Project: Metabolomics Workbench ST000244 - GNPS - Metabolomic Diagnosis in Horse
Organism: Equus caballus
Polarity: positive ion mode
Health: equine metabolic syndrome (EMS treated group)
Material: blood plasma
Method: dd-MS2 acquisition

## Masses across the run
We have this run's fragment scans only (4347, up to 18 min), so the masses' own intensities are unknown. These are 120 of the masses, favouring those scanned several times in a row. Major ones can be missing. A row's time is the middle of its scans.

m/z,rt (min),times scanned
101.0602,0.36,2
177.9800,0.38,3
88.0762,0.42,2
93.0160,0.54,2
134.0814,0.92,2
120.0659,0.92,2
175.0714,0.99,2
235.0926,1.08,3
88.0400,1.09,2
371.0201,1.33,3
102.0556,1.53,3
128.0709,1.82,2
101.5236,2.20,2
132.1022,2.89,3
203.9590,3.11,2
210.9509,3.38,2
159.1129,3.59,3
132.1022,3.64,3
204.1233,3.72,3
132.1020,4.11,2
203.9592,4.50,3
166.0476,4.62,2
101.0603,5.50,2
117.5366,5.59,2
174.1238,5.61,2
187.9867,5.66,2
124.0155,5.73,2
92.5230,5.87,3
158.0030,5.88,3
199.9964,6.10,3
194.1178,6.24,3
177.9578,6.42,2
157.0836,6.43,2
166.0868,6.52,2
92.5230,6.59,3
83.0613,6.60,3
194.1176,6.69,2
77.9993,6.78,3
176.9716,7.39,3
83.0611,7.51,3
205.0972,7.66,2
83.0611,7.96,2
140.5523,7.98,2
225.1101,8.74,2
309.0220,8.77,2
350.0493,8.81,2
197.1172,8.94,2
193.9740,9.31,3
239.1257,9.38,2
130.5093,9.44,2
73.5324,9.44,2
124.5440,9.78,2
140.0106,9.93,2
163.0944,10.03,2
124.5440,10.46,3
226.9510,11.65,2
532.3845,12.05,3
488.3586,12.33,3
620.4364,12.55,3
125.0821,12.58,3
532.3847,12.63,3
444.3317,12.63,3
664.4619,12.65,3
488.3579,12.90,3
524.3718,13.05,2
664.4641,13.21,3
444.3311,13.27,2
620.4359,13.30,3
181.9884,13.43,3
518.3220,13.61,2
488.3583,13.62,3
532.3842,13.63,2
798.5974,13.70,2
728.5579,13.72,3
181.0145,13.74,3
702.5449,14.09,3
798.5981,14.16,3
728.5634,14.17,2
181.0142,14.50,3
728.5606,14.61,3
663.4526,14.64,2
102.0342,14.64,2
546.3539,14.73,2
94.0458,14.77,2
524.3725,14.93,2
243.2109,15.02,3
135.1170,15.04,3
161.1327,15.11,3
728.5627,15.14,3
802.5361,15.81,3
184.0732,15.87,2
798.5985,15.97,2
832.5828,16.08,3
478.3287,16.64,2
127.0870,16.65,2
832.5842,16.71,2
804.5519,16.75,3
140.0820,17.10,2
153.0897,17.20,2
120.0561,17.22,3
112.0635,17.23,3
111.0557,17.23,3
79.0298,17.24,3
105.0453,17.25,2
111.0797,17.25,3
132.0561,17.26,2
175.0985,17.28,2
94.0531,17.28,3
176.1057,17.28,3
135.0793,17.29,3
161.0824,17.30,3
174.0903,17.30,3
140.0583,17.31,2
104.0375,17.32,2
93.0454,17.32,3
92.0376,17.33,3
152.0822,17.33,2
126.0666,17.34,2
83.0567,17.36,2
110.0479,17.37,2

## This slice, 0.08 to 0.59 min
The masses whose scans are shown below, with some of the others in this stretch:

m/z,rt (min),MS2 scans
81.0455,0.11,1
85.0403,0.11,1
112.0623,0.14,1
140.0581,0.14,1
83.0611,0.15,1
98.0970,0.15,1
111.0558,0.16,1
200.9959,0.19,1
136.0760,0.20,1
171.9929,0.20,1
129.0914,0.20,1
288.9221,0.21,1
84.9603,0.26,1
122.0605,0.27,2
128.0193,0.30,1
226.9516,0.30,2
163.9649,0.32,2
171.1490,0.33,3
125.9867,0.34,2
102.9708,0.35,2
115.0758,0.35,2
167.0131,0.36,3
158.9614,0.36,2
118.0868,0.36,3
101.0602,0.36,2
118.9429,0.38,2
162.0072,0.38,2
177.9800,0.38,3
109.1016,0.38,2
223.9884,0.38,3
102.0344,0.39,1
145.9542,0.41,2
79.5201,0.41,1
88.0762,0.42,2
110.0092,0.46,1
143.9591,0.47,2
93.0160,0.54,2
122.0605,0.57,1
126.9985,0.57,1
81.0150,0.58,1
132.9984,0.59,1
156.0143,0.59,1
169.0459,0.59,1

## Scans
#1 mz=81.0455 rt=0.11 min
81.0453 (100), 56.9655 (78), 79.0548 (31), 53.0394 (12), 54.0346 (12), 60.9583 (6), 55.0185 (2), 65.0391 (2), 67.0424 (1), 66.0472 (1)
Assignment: Neutral losses: HCN to 54.0346. By mass alone: 54.0346 C3H4N+, 53.0394 C4H5+. No formula scored well. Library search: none.

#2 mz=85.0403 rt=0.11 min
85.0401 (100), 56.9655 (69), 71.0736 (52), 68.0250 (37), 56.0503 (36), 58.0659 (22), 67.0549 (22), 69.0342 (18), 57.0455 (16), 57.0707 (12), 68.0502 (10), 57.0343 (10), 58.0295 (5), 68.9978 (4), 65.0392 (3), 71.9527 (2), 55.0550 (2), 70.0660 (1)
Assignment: Ion formula probably C3H5N2O+. The call may need more than this one scan.

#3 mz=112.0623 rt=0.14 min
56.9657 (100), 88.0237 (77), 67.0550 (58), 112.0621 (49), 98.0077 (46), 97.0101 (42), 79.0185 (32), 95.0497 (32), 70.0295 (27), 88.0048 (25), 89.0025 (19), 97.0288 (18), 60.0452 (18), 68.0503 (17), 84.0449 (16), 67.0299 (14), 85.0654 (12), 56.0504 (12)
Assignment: Ion formula probably C3H6N5+. The call may need more than this one scan. Some main peaks are unassigned, so the spectrum may be mixed.

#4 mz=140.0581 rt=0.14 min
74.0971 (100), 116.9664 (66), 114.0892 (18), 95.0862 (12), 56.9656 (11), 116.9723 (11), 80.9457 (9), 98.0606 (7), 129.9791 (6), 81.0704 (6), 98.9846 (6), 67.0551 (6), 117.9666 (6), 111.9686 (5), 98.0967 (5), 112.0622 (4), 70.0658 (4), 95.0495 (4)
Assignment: By mass alone: 67.0551 C5H7+. No formula scored well. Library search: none.

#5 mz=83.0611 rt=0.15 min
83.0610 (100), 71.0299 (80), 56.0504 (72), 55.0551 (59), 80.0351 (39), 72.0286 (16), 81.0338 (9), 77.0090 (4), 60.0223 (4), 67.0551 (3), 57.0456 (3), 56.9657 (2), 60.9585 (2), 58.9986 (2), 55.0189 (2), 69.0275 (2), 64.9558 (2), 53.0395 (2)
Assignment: Ion C4H7N2+, likely [M+H]+ of C4H6N2; structure open.

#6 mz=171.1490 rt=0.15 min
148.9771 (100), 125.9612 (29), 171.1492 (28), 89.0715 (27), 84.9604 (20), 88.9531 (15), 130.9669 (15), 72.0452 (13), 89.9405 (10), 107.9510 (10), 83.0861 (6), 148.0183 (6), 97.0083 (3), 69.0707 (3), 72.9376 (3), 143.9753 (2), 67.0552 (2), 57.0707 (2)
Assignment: Ion formula probably C9H19N2O+. Some main peaks are unassigned, so the spectrum may be mixed.

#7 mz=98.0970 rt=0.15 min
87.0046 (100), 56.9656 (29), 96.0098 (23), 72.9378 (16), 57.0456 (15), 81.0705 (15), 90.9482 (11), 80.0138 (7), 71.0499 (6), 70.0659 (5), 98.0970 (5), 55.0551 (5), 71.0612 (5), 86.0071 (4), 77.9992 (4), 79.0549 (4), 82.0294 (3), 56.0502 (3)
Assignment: Ion formula probably C6H12N+. The call may need more than this one scan. Some main peaks are unassigned, so the spectrum may be mixed.

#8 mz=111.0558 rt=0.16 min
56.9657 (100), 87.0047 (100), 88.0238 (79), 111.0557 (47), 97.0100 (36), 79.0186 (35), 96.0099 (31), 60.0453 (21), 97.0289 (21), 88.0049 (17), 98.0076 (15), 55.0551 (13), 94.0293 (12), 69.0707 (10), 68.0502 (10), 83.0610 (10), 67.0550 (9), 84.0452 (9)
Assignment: Ion formula probably C5H7N2O+. The call may need more than this one scan. Some main peaks are unassigned, so the spectrum may be mixed.

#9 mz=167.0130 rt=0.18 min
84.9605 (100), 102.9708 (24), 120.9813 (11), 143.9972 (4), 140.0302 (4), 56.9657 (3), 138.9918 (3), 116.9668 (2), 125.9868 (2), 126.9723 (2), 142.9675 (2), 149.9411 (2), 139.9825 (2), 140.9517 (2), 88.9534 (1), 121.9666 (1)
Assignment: Reads as inorganic or metal-containing ion.

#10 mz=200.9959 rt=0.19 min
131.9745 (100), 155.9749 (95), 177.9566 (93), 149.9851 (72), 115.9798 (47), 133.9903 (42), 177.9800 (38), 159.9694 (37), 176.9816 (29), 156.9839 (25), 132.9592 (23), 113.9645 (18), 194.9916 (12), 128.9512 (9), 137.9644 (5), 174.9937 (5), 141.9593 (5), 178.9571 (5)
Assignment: Reads as inorganic or metal-containing ion.

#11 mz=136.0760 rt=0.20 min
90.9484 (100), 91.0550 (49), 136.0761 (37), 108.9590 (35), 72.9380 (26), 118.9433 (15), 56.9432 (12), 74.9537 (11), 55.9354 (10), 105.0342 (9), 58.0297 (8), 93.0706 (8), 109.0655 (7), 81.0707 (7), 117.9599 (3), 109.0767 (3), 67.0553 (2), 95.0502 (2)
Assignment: The ion is C8H10NO+. Some main peaks are unassigned, so the spectrum may be mixed.

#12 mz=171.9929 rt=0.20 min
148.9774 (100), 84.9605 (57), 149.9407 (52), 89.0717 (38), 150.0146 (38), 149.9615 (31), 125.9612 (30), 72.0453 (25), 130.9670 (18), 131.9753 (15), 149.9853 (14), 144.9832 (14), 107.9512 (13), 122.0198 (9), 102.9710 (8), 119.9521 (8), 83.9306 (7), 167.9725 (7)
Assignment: Reads as inorganic or metal-containing ion.

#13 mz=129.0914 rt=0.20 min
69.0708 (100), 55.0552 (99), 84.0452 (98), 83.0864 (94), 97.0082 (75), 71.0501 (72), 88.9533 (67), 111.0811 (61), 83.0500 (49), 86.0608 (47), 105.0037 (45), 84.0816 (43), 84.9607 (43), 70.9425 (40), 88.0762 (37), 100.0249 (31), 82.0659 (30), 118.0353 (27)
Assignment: Neutral losses: H2O to 111.0811, CH2O2 to 83.0864, C2H6O to 83.0500, C2H4O2 to 69.0708. By mass alone: 88.0762 C4H10NO+, 86.0608 C4H8NO+, 84.0816 C5H10N+, 84.0452 C4H6NO+, 83.0864 C6H11+, 82.0659 C5H8N+, 71.0501 C4H7O+, 69.0708 C5H9+, 55.0552 C4H7+. Commonly read as 84.0816 (lysine or pipecolate immonium), 84.0452 (glutamate or glutamine fragment), though other structures fit. No formula scored well. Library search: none.

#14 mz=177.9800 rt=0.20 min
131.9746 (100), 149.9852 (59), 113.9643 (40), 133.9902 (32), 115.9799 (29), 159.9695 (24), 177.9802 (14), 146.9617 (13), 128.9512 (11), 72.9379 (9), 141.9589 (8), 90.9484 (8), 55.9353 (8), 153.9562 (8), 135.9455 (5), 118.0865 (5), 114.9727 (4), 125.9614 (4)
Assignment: Reads as inorganic or metal-containing ion.

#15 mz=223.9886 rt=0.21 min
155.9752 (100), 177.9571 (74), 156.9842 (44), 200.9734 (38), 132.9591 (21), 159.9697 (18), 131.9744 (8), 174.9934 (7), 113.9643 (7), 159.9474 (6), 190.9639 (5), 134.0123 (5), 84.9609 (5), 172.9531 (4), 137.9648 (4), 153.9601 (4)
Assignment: Reads as inorganic or metal-containing ion.

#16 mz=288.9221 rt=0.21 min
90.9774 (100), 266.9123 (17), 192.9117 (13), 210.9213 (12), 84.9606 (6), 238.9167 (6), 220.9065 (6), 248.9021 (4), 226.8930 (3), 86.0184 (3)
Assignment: Reads as inorganic or metal-containing ion.

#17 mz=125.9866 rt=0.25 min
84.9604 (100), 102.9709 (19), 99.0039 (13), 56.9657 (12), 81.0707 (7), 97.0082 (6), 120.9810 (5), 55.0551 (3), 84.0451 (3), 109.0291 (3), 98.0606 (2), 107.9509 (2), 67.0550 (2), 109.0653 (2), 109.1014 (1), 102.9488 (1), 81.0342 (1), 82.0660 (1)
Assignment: Reads as inorganic or metal-containing ion.

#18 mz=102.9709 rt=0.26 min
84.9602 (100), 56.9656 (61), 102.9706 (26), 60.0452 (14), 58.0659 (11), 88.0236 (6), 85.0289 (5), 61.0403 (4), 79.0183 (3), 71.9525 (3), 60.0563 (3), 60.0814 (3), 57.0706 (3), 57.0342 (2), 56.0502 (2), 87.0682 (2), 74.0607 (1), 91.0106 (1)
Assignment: Reads as inorganic or metal-containing ion.

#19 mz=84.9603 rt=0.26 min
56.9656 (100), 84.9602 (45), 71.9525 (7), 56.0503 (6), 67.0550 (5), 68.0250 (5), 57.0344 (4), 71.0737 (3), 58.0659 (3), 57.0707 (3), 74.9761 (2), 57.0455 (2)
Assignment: Neutral losses: CO to 56.9656. No formula scored well. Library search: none.

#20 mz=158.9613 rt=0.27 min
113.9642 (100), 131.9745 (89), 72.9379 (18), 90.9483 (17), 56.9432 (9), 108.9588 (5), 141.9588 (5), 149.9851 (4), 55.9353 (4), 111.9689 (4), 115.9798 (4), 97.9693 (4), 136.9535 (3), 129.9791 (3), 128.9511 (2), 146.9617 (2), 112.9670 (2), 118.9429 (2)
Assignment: Reads as inorganic or metal-containing ion.

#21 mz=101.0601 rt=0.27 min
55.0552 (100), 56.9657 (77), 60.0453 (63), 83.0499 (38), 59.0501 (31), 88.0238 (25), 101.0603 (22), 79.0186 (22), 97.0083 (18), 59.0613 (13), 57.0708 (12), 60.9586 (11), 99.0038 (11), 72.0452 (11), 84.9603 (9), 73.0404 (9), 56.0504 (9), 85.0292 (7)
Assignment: Ion C5H9O2+, likely [M+H]+ of C5H8O2; structure open. Some main peaks are unassigned, so the spectrum may be mixed.

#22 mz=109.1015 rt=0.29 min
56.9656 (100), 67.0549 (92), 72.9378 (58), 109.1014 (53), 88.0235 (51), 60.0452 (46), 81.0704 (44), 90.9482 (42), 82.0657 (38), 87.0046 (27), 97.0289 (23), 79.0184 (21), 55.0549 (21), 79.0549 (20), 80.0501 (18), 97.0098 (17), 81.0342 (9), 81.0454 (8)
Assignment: Ion formula probably C8H13+. The call may need more than this one scan. Some main peaks are unassigned, so the spectrum may be mixed.

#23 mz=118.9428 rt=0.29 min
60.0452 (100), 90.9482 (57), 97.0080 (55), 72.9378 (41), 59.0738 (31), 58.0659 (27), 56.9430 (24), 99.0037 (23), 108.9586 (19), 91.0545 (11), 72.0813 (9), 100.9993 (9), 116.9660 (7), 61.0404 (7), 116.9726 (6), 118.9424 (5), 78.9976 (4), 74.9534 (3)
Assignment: Likely iron adduct ion: FeCH3O3+.

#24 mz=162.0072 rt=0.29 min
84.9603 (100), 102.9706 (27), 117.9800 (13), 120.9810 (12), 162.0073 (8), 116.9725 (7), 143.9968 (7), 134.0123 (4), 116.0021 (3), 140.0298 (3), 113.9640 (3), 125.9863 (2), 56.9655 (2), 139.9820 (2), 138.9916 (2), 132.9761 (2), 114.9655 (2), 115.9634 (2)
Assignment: Reads as inorganic or metal-containing ion.

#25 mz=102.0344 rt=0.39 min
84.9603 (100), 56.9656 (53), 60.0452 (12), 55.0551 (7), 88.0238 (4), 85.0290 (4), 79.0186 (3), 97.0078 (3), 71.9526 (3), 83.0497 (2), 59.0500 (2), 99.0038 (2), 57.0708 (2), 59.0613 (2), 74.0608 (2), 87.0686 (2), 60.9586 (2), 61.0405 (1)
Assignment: No formula scored well. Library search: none.

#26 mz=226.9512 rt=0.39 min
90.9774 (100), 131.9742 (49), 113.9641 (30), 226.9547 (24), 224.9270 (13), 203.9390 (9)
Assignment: Reads as salt cluster ion. This scan alone may not settle the call.

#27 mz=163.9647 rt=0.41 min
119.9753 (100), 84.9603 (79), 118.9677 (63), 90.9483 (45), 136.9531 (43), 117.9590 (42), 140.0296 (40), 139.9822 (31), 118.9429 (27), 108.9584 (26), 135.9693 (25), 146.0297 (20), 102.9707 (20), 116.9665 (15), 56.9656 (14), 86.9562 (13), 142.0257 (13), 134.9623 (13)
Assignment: Reads as inorganic or metal-containing ion.

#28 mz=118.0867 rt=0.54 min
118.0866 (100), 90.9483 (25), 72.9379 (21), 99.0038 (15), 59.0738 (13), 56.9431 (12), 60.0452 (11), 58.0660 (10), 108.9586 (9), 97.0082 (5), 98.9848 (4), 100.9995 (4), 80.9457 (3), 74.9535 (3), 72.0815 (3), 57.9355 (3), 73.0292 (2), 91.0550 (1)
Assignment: The ion is C5H12NO2+.

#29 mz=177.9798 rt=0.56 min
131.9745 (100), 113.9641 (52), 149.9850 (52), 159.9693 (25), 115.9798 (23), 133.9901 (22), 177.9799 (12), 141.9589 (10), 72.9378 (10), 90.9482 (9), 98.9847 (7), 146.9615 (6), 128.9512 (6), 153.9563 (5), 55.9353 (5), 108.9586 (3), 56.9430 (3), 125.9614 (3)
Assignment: Reads as inorganic or metal-containing ion.

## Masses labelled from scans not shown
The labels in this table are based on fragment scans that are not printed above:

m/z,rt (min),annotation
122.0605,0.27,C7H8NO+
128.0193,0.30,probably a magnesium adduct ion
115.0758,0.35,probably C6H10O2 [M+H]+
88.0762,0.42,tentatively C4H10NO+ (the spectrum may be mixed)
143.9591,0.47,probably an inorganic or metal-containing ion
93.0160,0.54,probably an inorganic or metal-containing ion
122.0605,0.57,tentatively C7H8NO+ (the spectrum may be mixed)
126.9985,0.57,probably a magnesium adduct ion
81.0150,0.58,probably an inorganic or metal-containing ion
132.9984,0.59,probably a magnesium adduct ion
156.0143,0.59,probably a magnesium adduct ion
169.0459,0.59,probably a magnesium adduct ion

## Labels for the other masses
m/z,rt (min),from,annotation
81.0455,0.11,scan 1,unlabelled
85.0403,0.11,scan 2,tentatively C3H5N2O+
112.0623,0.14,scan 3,tentatively C3H6N5+ (the spectrum may be mixed)
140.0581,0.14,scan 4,unlabelled
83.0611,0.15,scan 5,probably C4H6N2 [M+H]+
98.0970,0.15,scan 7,tentatively C6H12N+ (the spectrum may be mixed)
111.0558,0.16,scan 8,tentatively C5H7N2O+ (the spectrum may be mixed)
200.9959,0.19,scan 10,probably an inorganic or metal-containing ion
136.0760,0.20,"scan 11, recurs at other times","probably C8H10NO+ (the spectrum may be mixed) (perhaps background, or a peak's tail)"
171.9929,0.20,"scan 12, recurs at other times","probably an inorganic or metal-containing ion (perhaps background, or a peak's tail)"
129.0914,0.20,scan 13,unlabelled
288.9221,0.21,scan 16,probably an inorganic or metal-containing ion
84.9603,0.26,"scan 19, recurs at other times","unlabelled (perhaps background, or a peak's tail)"
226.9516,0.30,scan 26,probably a salt cluster ion
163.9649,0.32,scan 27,probably an inorganic or metal-containing ion
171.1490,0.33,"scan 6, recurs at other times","tentatively C9H19N2O+ (the spectrum may be mixed) (perhaps background, or a peak's tail)"
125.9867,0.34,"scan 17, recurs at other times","probably an inorganic or metal-containing ion (perhaps background, or a peak's tail)"
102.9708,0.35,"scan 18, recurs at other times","probably an inorganic or metal-containing ion (perhaps background, or a peak's tail)"
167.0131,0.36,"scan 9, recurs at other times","probably an inorganic or metal-containing ion (perhaps background, or a peak's tail)"
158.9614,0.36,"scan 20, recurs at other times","probably an inorganic or metal-containing ion (perhaps background, or a peak's tail)"
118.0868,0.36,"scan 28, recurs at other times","probably C5H12NO2+ (perhaps background, or a peak's tail)"
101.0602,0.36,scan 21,probably C5H8O2 [M+H]+ (the spectrum may be mixed)
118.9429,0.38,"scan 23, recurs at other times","probably an iron adduct ion (perhaps background, or a peak's tail)"
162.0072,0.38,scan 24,probably an inorganic or metal-containing ion
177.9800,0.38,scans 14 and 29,probably an inorganic or metal-containing ion
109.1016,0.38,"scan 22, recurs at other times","tentatively C8H13+ (the spectrum may be mixed) (perhaps background, or a peak's tail)"
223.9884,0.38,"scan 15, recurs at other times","probably an inorganic or metal-containing ion (perhaps background, or a peak's tail)"
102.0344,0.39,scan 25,unlabelled
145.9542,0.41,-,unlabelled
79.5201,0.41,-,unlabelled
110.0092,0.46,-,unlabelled